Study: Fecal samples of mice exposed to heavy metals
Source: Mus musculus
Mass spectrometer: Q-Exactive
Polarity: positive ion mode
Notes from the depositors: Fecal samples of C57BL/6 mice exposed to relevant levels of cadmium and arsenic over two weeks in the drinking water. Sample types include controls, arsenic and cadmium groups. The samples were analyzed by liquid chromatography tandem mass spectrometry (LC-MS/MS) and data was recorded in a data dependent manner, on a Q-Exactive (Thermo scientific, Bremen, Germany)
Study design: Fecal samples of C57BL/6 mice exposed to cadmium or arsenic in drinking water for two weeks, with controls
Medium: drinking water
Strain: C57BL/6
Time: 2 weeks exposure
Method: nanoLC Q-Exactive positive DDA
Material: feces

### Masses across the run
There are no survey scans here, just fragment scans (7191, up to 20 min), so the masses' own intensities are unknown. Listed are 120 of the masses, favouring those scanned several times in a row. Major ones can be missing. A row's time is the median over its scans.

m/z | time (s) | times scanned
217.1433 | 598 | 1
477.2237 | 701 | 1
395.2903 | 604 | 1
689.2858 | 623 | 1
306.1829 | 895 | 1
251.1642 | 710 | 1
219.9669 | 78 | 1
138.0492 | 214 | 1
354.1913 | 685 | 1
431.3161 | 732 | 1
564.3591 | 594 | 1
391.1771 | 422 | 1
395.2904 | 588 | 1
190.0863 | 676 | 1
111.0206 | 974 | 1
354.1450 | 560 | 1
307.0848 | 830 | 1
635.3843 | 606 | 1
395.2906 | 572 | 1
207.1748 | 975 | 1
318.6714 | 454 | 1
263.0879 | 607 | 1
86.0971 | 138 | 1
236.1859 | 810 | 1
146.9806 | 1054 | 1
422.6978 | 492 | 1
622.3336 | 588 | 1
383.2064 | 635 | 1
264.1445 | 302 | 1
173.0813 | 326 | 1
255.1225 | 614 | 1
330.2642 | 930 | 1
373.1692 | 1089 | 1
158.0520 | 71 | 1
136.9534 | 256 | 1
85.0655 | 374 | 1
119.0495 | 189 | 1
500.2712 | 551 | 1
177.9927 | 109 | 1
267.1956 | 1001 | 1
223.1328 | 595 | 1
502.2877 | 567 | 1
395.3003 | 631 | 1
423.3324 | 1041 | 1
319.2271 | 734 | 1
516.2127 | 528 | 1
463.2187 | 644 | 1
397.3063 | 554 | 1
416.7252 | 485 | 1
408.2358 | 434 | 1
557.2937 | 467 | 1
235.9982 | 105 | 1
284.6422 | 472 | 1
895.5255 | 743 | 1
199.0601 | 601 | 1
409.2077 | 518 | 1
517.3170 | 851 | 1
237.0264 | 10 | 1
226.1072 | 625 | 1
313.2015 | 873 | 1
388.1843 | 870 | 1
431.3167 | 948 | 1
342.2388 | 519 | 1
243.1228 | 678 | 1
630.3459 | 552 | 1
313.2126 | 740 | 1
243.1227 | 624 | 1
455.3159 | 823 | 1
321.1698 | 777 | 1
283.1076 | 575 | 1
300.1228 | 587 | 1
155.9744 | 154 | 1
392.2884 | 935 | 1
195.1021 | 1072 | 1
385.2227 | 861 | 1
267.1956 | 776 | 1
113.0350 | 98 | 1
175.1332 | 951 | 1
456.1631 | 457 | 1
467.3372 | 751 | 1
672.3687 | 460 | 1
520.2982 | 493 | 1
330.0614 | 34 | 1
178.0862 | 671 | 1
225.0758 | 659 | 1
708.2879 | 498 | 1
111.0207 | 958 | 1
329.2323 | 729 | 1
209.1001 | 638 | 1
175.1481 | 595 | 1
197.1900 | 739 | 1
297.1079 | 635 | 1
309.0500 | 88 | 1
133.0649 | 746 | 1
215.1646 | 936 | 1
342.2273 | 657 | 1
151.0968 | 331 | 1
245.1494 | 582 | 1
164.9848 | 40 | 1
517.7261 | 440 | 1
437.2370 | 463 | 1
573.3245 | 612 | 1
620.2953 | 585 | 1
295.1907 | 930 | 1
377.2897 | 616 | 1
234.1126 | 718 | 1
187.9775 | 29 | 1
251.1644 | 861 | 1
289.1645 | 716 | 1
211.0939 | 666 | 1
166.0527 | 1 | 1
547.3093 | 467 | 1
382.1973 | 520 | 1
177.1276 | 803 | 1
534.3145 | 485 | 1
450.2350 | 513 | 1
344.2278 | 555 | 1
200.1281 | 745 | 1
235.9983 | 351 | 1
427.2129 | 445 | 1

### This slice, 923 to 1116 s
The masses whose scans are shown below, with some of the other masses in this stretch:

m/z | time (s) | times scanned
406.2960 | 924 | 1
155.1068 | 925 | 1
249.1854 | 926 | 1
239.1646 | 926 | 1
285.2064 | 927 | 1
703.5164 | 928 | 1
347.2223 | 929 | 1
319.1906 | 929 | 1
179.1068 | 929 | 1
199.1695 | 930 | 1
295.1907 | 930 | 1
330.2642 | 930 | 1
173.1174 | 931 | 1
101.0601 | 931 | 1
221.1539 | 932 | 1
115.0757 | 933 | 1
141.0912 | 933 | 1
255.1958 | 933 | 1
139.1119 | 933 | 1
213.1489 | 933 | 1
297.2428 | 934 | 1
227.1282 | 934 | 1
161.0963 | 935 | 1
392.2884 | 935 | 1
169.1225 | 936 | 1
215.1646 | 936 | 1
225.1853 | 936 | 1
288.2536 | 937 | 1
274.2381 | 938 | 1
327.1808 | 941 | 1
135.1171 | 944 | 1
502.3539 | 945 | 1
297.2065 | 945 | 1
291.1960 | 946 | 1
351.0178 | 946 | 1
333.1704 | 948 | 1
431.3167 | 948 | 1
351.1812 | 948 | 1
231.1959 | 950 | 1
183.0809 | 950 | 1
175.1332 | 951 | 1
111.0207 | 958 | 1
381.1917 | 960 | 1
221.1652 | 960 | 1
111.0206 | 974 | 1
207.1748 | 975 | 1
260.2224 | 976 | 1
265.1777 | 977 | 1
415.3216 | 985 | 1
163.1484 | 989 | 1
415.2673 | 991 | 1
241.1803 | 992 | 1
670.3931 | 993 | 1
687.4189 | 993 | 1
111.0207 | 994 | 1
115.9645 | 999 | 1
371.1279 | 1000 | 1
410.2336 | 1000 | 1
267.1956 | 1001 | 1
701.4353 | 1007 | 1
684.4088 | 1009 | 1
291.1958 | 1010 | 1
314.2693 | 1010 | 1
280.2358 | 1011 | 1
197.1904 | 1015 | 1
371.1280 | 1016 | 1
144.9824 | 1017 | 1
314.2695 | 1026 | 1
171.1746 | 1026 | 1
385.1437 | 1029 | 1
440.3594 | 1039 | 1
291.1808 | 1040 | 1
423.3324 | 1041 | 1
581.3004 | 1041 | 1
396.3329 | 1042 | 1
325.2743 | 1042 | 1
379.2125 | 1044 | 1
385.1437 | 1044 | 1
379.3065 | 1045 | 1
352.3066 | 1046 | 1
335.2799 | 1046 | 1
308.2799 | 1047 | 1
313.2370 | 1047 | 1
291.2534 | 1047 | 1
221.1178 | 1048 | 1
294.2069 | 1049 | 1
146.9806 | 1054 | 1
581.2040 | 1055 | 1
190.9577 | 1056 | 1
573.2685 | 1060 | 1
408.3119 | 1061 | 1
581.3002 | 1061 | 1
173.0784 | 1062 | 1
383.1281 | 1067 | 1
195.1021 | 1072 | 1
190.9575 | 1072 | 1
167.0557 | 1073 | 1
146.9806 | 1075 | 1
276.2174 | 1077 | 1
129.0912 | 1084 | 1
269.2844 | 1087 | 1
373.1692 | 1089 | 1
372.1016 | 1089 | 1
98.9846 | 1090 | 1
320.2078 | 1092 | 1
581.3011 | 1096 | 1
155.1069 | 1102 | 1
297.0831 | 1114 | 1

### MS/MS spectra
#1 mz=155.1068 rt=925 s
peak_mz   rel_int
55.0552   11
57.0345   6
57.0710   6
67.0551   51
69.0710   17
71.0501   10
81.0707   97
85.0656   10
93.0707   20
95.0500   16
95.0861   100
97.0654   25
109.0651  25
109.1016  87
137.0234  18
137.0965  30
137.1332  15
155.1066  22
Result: Ion C9H15O2+, likely [M+H]+ of C9H14O2; structure open.
Candidates for C9H14O2 [M+H]+, with the chance of each:
  21% 5-pent-1-enyloxolan-2-one, CCCC=CC1CCC(=O)O1
  79% something else

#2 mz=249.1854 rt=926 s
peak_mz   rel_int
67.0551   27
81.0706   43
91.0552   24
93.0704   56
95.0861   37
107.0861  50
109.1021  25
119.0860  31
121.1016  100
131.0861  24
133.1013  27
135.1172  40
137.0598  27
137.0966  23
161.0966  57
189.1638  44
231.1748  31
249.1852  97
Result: Fragment formulas: 161.0966 C11H13O+, 121.1016 C9H13+, 107.0861 C8H11+, 93.0704 C7H9+. Composition C16H25O2+; not identified further.

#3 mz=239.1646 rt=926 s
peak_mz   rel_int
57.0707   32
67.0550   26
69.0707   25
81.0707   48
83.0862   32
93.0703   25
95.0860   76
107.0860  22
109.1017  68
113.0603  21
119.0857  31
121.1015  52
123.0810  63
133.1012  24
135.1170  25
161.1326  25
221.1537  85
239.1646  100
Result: Composition C14H23O3+; not identified further.

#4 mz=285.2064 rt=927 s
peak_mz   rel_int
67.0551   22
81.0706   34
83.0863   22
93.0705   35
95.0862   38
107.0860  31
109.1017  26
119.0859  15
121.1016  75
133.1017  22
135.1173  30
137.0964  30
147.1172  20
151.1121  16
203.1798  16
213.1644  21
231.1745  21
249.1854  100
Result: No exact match. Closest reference: FA 18:2;O3 ([M+H-H2O]+ 311.2217), shifted by -26.0157 (-C2H2). 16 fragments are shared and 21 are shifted. Ion formula C16H29O4+. Treat the relationship as a lead only.

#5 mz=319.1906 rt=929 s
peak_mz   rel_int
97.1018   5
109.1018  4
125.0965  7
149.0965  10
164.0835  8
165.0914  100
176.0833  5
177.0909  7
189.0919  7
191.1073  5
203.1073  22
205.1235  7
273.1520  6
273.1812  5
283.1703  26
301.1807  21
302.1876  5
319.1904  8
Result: Assigned product ions: 301.1807 C19H25O3+, 283.1703 C19H23O2+, 203.1073 C13H15O2+, 165.0914 C10H13O2+. Composition C19H27O4+; not identified further.

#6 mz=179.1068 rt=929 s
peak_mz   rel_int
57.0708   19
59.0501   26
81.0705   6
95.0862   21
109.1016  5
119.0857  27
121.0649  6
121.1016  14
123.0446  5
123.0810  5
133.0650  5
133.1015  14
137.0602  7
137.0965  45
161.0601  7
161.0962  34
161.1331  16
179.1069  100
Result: Assigned product ions: 161.0962 C11H13O+, 137.0965 C9H13O+, 119.0857 C9H11+, 95.0862 C7H11+, 59.0501 C3H7O+, 57.0708 C4H9+. Composition C11H15O2+; not identified further.

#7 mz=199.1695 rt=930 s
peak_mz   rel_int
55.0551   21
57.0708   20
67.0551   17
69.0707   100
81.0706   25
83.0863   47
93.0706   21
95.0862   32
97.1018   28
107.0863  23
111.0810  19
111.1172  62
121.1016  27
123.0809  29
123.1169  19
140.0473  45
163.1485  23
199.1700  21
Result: Fragment formulas: 111.1172 C8H15+, 95.0862 C7H11+, 83.0863 C6H11+, 69.0707 C5H9+. Ion C12H23O2+, likely [M+H]+ of C12H22O2; structure open.
Candidates for C12H22O2 [M+H]+, with the chance of each:
  6% 5-Dodecanolide, CCCCCCCC1CCCC(=O)O1
  4% oct-7-enyl 2-methylpropanoate, C=CCCCCCCOC(=O)C(C)C
  90% something else

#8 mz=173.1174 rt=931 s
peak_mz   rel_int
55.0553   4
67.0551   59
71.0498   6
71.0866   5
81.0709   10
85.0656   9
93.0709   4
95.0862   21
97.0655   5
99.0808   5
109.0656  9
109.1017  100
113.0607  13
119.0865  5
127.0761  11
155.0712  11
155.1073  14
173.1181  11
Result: Fragments: 155.1073 C9H15O2+, 109.1017 C8H13+, 95.0862 C7H11+, 67.0551 C5H7+. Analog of FA 9:2; mass difference +18.0106, +H2O. 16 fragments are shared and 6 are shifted. Ion formula C9H17O3+. Most simply water added: a hydrated form, or a less dehydrated ion of the same compound, position undetermined. Treat the relationship as a lead only.

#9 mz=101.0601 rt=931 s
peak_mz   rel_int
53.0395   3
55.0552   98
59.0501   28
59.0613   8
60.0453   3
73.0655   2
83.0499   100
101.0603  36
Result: Assigned product ions: 83.0499 C5H7O+, 55.0552 C4H7+. Composition C5H9O2+; not identified further. Likely class: Lactones.

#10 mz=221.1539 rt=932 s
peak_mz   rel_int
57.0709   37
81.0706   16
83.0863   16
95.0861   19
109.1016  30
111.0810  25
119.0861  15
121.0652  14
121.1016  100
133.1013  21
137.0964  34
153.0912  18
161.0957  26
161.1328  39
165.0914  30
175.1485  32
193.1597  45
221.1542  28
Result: Fragments: 193.1597 C13H21O+, 121.1016 C9H13+. Composition C14H21O2+; not identified further.

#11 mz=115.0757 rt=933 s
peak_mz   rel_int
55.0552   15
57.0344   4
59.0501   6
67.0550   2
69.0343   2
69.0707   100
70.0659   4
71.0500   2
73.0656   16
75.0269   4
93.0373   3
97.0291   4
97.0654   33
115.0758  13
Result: Assigned product ions: 97.0654 C6H9O+, 73.0656 C4H9O+, 69.0707 C5H9+. Composition C6H11O2+; not identified further. Likely class: Lactones.

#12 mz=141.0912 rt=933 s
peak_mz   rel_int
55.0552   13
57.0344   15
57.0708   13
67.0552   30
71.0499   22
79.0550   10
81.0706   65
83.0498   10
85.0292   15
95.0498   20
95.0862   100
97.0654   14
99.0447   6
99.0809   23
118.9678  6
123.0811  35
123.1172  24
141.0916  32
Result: Fragments: 123.0811 C8H11O+, 95.0862 C7H11+, 81.0706 C6H9+. Ion C8H13O2+, likely [M+H]+ of C8H12O2; structure open.

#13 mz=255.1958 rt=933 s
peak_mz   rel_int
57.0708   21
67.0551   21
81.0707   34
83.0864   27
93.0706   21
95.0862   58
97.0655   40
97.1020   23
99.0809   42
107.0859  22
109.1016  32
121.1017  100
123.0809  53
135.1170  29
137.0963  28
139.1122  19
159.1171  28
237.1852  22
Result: Peaks explained: 123.0809 C8H11O+, 121.1017 C9H13+, 99.0809 C6H11O+, 95.0862 C7H11+. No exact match. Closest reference: 8-hydroxy-8-(3-octyloxiran-2-yl)octanoic acid, CCCCCCCCC1OC1C(O)CCCCCCC(=O)O ([M+H-H2O]+ 297.2424), shifted by -42.0470 (-C3H6). (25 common, 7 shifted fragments) That gives C15H27O3+. Treat the relationship as a lead only.

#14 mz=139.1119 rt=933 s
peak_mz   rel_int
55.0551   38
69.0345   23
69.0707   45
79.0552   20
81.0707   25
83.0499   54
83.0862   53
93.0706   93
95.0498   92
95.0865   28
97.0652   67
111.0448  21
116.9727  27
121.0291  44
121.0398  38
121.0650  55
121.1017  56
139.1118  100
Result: Assigned product ions: 121.1017 C9H13+, 97.0652 C6H9O+, 95.0498 C6H7O+, 93.0706 C7H9+, 83.0862 C6H11+, 83.0499 C5H7O+. Composition C9H15O+; not identified further.

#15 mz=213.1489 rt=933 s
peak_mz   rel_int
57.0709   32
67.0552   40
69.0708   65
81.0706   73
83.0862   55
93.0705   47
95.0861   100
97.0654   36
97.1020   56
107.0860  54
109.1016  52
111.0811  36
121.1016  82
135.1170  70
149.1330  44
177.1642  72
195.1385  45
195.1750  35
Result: Composition C12H21O3+; not identified further.

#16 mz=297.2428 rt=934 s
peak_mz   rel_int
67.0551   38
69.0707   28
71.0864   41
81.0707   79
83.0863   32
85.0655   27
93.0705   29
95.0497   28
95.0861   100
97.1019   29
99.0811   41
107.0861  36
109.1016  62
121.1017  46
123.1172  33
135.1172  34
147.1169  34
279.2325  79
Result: Assigned product ions: 279.2325 C18H31O2+, 121.1017 C9H13+, 109.1016 C8H13+, 95.0861 C7H11+, 81.0707 C6H9+, 71.0864 C5H11+. Composition C18H33O3+; not identified further.

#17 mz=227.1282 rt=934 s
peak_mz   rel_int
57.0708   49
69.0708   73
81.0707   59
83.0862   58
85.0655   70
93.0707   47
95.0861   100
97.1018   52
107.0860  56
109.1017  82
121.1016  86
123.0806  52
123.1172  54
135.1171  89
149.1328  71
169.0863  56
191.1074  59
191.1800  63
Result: Peaks explained: 149.1328 C11H17+, 135.1171 C10H15+, 121.1016 C9H13+, 109.1017 C8H13+, 95.0861 C7H11+, 69.0708 C5H9+. Composition C12H19O4+; not identified further.

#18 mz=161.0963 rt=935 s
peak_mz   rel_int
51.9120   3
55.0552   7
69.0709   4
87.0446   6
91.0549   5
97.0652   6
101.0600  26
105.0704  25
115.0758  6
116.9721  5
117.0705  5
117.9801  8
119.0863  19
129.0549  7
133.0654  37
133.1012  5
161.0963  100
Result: Assigned ions: 133.0654 C9H9O+, 119.0863 C9H11+, 117.0705 C9H9+, 105.0704 C8H9+, 97.0652 C6H9O+, 55.0552 C4H7+. Composition C11H13O+; not identified further.
Candidates for C11H14O2 [M+H-H2O]+, with the chance of each:
  11% 3-(4-ethylphenyl)propanoic Acid, CCc1ccc(CCC(=O)O)cc1
  4% Ethyl 3-phenylpropionate, CCOC(=O)CCc1ccccc1
  85% something else

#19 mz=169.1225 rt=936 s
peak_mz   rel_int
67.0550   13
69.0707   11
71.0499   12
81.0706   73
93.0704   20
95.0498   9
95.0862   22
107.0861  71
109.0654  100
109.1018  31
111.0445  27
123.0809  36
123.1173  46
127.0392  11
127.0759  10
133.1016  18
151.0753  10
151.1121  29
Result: Fragments: 123.1173 C9H15+, 123.0809 C8H11O+, 109.1018 C8H13+, 109.0654 C7H9O+, 107.0861 C8H11+, 81.0706 C6H9+. Composition C10H17O2+; not identified further.

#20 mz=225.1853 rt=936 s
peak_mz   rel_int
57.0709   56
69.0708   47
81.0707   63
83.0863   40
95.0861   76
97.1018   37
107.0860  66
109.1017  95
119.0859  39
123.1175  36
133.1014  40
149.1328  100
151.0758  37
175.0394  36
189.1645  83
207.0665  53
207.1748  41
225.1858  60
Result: Peaks explained: 149.1328 C11H17+, 109.1017 C8H13+. Composition C14H25O2+; not identified further.

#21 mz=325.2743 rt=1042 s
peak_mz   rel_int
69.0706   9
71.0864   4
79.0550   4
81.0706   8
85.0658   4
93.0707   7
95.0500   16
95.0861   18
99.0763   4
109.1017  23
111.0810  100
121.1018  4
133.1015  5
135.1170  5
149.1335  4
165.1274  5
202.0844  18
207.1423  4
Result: Fragment formulas: 111.0810 C7H11O+, 109.1017 C8H13+. Ion C20H37O3+, likely [M+H]+ of C20H36O3; structure open.

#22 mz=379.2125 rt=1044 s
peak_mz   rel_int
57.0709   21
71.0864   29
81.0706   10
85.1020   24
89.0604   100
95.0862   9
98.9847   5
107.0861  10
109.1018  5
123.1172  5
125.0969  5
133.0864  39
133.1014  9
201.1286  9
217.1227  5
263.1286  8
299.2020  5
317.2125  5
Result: Ion formula probably C21H31O6+. This ion alone may not settle the call.

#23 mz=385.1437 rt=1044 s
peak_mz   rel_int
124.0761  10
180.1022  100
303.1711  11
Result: Formula candidates: C17H25N2O6S+ 0.41.

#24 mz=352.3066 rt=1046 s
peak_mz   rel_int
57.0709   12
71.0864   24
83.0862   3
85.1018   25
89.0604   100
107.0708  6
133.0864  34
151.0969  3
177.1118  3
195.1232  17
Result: Assigned ions: 195.1232 C8H19O5+, 107.0708 C4H11O3+, 85.1018 C6H13+, 71.0864 C5H11+, 57.0709 C4H9+. [M+NH4]+ of C18H38O5; a weak lead is 2-[2-[2-(2-decoxyethoxy)ethoxy]ethoxy]ethanol, CCCCCCCCCCOCCOCCOCCOCCO or something close to it. Likely class: Organooxygen compounds.

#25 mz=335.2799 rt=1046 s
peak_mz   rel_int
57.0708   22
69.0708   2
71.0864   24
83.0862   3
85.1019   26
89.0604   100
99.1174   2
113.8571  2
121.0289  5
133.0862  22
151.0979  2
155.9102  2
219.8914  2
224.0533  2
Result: Appears at about the same time as scan 24, and together they fit one molecule, C18H38O5, as [M+NH4]+ there and [M+H]+ here. Fragments: 85.1019 C6H13+, 71.0864 C5H11+. [M+H]+ of C18H38O5; a weak lead is 2-[2-[2-(2-decoxyethoxy)ethoxy]ethoxy]ethanol, CCCCCCCCCCOCCOCCOCCOCCO or something close to it.

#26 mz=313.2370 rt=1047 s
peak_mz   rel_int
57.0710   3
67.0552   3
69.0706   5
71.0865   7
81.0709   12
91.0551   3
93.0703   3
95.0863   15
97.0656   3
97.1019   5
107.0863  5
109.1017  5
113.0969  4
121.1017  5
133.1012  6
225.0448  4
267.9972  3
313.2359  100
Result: Small ions: 107.0863 C8H11+, 95.0863 C7H11+, 81.0709 C6H9+, 71.0865 C5H11+, 69.0706 C5H9+. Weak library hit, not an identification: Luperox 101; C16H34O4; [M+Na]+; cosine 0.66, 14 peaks.

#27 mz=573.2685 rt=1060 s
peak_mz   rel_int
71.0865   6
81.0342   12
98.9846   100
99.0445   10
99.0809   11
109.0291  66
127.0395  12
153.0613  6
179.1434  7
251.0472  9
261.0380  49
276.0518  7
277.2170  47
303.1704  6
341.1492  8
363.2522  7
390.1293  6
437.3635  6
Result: Small ions: 109.0291 C6H5O2+, 99.0809 C6H11O+, 99.0445 C5H7O2+, 81.0342 C5H5O+, 71.0865 C5H11+.

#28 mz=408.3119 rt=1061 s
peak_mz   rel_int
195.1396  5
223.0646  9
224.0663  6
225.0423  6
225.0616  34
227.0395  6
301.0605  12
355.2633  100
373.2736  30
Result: Tentatively 3a,7k-chenodeoxy-cholic-acid, CC(CCC(=O)O)C1CCC2C3C(=O)CC4CC(O)CCC4(C)C3CCC12C (C24H38O4, [M+NH4]+). Likely class: Steroids and steroid derivatives.
Candidates for C24H38O4 [M+NH4]+, with the chance of each:
  53% 3a,7k-chenodeoxy-cholic-acid, CC(CCC(=O)O)C1CCC2C3C(=O)CC4CC(O)CCC4(C)C3CCC12C
  16% 7alpha-hydroxy-3-oxo-5beta-cholan-24-oate, CC(CCC(=O)O)C1CCC2C3C(O)CC4CC(=O)CCC4(C)C3CCC12C
  9% 12alpha-hydroxy-3-oxo-5beta-cholan-24-oate, CC(CCC(=O)O)C1CCC2C3CCC4CC(=O)CCC4(C)C3CC(O)C12C
  4% 3beta,6beta-Dihydroxychol-4-en-24-oic Acid, CC(CCC(=O)O)C1CCC2C3CC(O)C4=CC(O)CCC4(C)C3CCC12C
  18% something else

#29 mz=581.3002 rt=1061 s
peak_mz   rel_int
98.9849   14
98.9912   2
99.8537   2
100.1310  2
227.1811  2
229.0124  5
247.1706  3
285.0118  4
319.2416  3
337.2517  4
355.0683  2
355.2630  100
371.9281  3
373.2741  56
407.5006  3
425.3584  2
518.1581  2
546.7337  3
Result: Formula candidates: C27H51O9P2+ 0.22.

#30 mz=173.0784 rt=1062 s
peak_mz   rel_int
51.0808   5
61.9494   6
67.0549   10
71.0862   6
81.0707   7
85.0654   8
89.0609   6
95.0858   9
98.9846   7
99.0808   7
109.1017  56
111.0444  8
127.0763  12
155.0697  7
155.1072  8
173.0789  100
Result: Ion formula probably C6H14NaO4+. This spectrum alone may not be enough to confirm it.

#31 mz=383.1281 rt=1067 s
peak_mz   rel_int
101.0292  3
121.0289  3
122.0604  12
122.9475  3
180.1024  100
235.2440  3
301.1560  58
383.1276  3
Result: Formula candidates: C17H23N2O6S+ 0.52. Top candidate: [M+H]+ of C17H22N2O6S. If C17H23N2O6S+: assigned ions: 301.1560 C17H21N2O3+, 180.1024 C10H14NO2+, 122.0604 C7H8NO+.

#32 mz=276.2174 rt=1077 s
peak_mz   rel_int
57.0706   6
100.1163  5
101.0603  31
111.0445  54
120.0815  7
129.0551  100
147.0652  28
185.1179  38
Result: Fragments: 129.0551 C6H9O3+, 111.0445 C6H7O2+, 101.0603 C5H9O2+. [M+NH4]+ of C14H26O4, probably dibutyladipate, CCCCOC(=O)CCCCC(=O)OCCCC. Likely class: Fatty Acyls.
Candidates for C14H26O4 [M+NH4]+, with the chance of each:
  87% dibutyladipate, CCCCOC(=O)CCCCC(=O)OCCCC
  3% Diisobutyl adipate, CC(C)COC(=O)CCCCC(=O)OCC(C)C
  10% something else

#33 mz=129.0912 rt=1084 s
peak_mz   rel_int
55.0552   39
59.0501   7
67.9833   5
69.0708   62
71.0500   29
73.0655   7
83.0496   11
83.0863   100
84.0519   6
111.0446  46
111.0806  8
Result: Losses from the precursor: CH2O2 to 83.0863, C2H6O to 83.0496, C2H4O2 to 69.0708. Fragments: 83.0863 C6H11+, 69.0708 C5H9+. Ion C7H13O2+, likely [M+H]+ of C7H12O2; structure open.

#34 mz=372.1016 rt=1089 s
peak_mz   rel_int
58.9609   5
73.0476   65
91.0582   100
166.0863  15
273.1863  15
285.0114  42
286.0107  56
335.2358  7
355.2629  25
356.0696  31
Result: Likely metal adduct ion.

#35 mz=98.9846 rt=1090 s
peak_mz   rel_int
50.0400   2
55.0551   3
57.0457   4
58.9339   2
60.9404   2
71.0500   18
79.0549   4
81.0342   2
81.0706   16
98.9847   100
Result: Not annotated.

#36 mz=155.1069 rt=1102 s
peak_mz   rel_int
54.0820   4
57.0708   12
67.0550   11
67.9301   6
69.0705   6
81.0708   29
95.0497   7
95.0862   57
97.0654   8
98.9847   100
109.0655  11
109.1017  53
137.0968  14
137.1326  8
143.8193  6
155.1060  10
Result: Losses from the precursor: H2O to 137.0968, CH2O2 to 109.1017, C2H6O to 109.0655, C2H4O2 to 95.0862. Fragment formulas: 137.0968 C9H13O+, 109.1017 C8H13+, 95.0862 C7H11+, 81.0708 C6H9+, 67.0550 C5H7+, 57.0708 C4H9+. Ion C9H15O2+, likely [M+H]+ of C9H14O2; structure open.

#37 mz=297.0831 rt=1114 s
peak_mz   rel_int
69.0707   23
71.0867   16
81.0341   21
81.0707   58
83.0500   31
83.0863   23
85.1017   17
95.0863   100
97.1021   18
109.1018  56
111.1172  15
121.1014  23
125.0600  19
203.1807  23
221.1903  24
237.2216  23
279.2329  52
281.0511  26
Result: Small ions: 95.0863 C7H11+, 83.0863 C6H11+, 83.0500 C5H7O+, 81.0707 C6H9+, 69.0707 C5H9+.

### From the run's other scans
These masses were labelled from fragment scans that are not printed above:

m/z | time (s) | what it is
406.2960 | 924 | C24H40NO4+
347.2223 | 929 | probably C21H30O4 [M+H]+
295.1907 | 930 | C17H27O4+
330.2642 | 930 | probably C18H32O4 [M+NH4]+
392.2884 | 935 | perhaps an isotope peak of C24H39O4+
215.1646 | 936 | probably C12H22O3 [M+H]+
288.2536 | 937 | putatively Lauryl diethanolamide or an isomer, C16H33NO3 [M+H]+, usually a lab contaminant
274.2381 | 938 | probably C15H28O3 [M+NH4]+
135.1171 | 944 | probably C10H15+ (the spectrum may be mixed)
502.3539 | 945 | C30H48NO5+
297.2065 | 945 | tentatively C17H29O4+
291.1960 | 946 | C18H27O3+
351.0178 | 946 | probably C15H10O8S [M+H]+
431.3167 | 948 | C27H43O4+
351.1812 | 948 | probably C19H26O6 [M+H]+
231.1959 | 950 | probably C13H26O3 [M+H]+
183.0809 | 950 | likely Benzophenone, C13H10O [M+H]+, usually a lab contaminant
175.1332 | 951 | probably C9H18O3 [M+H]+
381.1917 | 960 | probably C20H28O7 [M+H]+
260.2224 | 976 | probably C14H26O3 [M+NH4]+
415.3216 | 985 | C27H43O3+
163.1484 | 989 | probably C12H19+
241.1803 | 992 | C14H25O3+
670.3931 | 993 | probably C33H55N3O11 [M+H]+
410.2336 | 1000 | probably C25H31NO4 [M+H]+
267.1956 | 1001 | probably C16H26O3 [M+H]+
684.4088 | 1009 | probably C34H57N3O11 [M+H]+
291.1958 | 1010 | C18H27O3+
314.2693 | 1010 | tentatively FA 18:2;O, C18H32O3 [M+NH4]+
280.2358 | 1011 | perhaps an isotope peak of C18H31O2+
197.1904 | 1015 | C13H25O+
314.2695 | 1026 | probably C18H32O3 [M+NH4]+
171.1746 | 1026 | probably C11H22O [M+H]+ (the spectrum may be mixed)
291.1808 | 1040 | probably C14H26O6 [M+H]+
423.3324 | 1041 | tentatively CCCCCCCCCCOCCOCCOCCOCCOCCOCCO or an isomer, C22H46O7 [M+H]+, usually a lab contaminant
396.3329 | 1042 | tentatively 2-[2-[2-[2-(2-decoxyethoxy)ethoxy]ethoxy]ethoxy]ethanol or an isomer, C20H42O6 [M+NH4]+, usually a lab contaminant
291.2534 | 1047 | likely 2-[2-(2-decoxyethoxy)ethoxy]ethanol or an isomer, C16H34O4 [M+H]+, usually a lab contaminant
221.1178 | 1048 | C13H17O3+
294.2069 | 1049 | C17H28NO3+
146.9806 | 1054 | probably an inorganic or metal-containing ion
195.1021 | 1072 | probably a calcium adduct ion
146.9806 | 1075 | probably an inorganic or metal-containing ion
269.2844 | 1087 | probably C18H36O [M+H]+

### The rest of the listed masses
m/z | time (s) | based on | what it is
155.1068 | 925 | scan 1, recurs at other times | probably C9H14O2 [M+H]+ (perhaps background, or a peak's tail)
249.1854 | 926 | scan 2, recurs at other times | C16H25O2+ (perhaps background, or a peak's tail)
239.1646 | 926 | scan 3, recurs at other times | C14H23O3+ (perhaps background, or a peak's tail)
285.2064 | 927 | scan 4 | C16H29O4+
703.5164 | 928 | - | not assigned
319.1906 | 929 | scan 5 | C19H27O4+
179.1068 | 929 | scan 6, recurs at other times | C11H15O2+ (perhaps background, or a peak's tail)
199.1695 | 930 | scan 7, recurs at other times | probably C12H22O2 [M+H]+ (perhaps background, or a peak's tail)
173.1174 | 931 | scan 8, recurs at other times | C9H17O3+ (perhaps background, or a peak's tail)
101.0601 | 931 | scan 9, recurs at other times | C5H9O2+ (perhaps background, or a peak's tail)
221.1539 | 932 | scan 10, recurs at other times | C14H21O2+ (perhaps background, or a peak's tail)
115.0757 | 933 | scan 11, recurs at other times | C6H11O2+ (perhaps background, or a peak's tail)
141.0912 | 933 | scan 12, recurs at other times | probably C8H12O2 [M+H]+ (perhaps background, or a peak's tail)
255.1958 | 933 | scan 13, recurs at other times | C15H27O3+ (perhaps background, or a peak's tail)
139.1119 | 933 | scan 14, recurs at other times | C9H15O+ (perhaps background, or a peak's tail)
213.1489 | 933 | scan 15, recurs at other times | C12H21O3+ (perhaps background, or a peak's tail)
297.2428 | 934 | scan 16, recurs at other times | C18H33O3+ (perhaps background, or a peak's tail)
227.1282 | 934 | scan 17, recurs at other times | C12H19O4+ (perhaps background, or a peak's tail)
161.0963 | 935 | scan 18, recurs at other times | C11H13O+ (perhaps background, or a peak's tail)
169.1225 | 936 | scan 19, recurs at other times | C10H17O2+ (perhaps background, or a peak's tail)
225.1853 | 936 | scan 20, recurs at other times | C14H25O2+ (perhaps background, or a peak's tail)
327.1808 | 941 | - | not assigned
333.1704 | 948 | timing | probably [M+H-H2O]+ of the molecule that gives 351.1812 (C19H26O6)
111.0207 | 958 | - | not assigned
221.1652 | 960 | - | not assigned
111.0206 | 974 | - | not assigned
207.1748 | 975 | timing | probably [M+H-2H2O]+ of the molecule that gives 260.2224 (C14H26O3)
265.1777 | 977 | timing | probably [M+Na]+ of the molecule that gives 260.2224 (C14H26O3)
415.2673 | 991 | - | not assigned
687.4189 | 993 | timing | probably [M+NH4]+ of the molecule that gives 670.3931 (C33H55N3O11)
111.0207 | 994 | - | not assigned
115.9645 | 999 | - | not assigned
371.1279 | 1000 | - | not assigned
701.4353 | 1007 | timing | probably [M+NH4]+ of the molecule that gives 684.4088 (C34H57N3O11)
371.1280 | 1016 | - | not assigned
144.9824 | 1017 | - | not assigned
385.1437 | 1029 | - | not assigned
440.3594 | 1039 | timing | probably [M+NH4]+ of the molecule that gives 423.3324 (tentatively CCCCCCCCCCOCCOCCOCCOCCOCCOCCO or an isomer), usually a lab contaminant
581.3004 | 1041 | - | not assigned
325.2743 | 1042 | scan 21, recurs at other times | probably C20H36O3 [M+H]+ (perhaps background, or a peak's tail)
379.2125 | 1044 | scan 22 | tentatively C21H31O6+
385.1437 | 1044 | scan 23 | not assigned
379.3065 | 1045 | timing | probably [M+H]+ of the molecule that gives 396.3329 (C20H42O6), usually a lab contaminant
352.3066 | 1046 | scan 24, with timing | probably [M+NH4]+ of the molecule that gives 335.2799 (C18H38O5), usually a lab contaminant
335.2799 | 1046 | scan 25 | tentatively 2-[2-[2-(2-decoxyethoxy)ethoxy]ethoxy]ethanol or an isomer, C18H38O5 [M+H]+, usually a lab contaminant
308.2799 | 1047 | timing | probably [M+NH4]+ of the molecule that gives 291.2534 (likely 2-[2-(2-decoxyethoxy)ethoxy]ethanol or an isomer), usually a lab contaminant
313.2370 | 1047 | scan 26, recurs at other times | not assigned (perhaps background, or a peak's tail)
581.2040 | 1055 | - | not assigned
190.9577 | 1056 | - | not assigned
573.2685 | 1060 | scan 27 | not assigned
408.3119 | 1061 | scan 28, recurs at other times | tentatively 3a,7k-chenodeoxy-cholic-acid, C24H38O4 [M+NH4]+ (perhaps background, or a peak's tail)
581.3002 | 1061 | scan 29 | not assigned
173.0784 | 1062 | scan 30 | tentatively C6H14NaO4+
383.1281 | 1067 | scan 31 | not assigned
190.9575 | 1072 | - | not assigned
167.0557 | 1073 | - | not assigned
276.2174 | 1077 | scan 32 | likely dibutyladipate, C14H26O4 [M+NH4]+, usually a lab contaminant
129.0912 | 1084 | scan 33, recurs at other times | probably C7H12O2 [M+H]+ (perhaps background, or a peak's tail)
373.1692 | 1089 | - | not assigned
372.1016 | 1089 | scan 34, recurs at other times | probably a metal adduct ion (perhaps background, or a peak's tail)
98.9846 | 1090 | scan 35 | not assigned
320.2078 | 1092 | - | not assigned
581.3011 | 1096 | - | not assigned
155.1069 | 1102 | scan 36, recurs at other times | probably C9H14O2 [M+H]+ (perhaps background, or a peak's tail)
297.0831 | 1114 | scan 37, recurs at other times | not assigned (perhaps background, or a peak's tail)

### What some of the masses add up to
- At 948 s, 2 masses probably come from one molecule, C19H26O6: 351.1812 [M+H]+ and 333.1704 [M+H-H2O]+.
- At 976 s, 3 masses probably come from one molecule, C14H26O3: 260.2224 [M+NH4]+, 265.1777 [M+Na]+ and 207.1748 [M+H-2H2O]+.
- At 993 s, 2 masses probably come from one molecule, C33H55N3O11: 670.3931 [M+H]+ and 687.4189 [M+NH4]+.
- At 1009 s, 2 masses probably come from one molecule, C34H57N3O11: 684.4088 [M+H]+ and 701.4353 [M+NH4]+.
- At 1041 s, 2 masses probably come from one molecule, tentatively CCCCCCCCCCOCCOCCOCCOCCOCCOCCO or an isomer (C22H46O7), usually a lab contaminant: 423.3324 [M+H]+ and 440.3594 [M+NH4]+.
- At 1042 s, 2 masses probably come from one molecule, tentatively 2-[2-[2-[2-(2-decoxyethoxy)ethoxy]ethoxy]ethoxy]ethanol or an isomer (C20H42O6), usually a lab contaminant: 396.3329 [M+NH4]+ and 379.3065 [M+H]+.
- At 1046 s, 2 masses probably come from one molecule, tentatively 2-[2-[2-(2-decoxyethoxy)ethoxy]ethoxy]ethanol or an isomer (C18H38O5), usually a lab contaminant: 335.2799 [M+H]+ and 352.3066 [M+NH4]+.
- At 1047 s, 2 masses probably come from one molecule, likely 2-[2-(2-decoxyethoxy)ethoxy]ethanol or an isomer (C16H34O4), usually a lab contaminant: 291.2534 [M+H]+ and 308.2799 [M+NH4]+.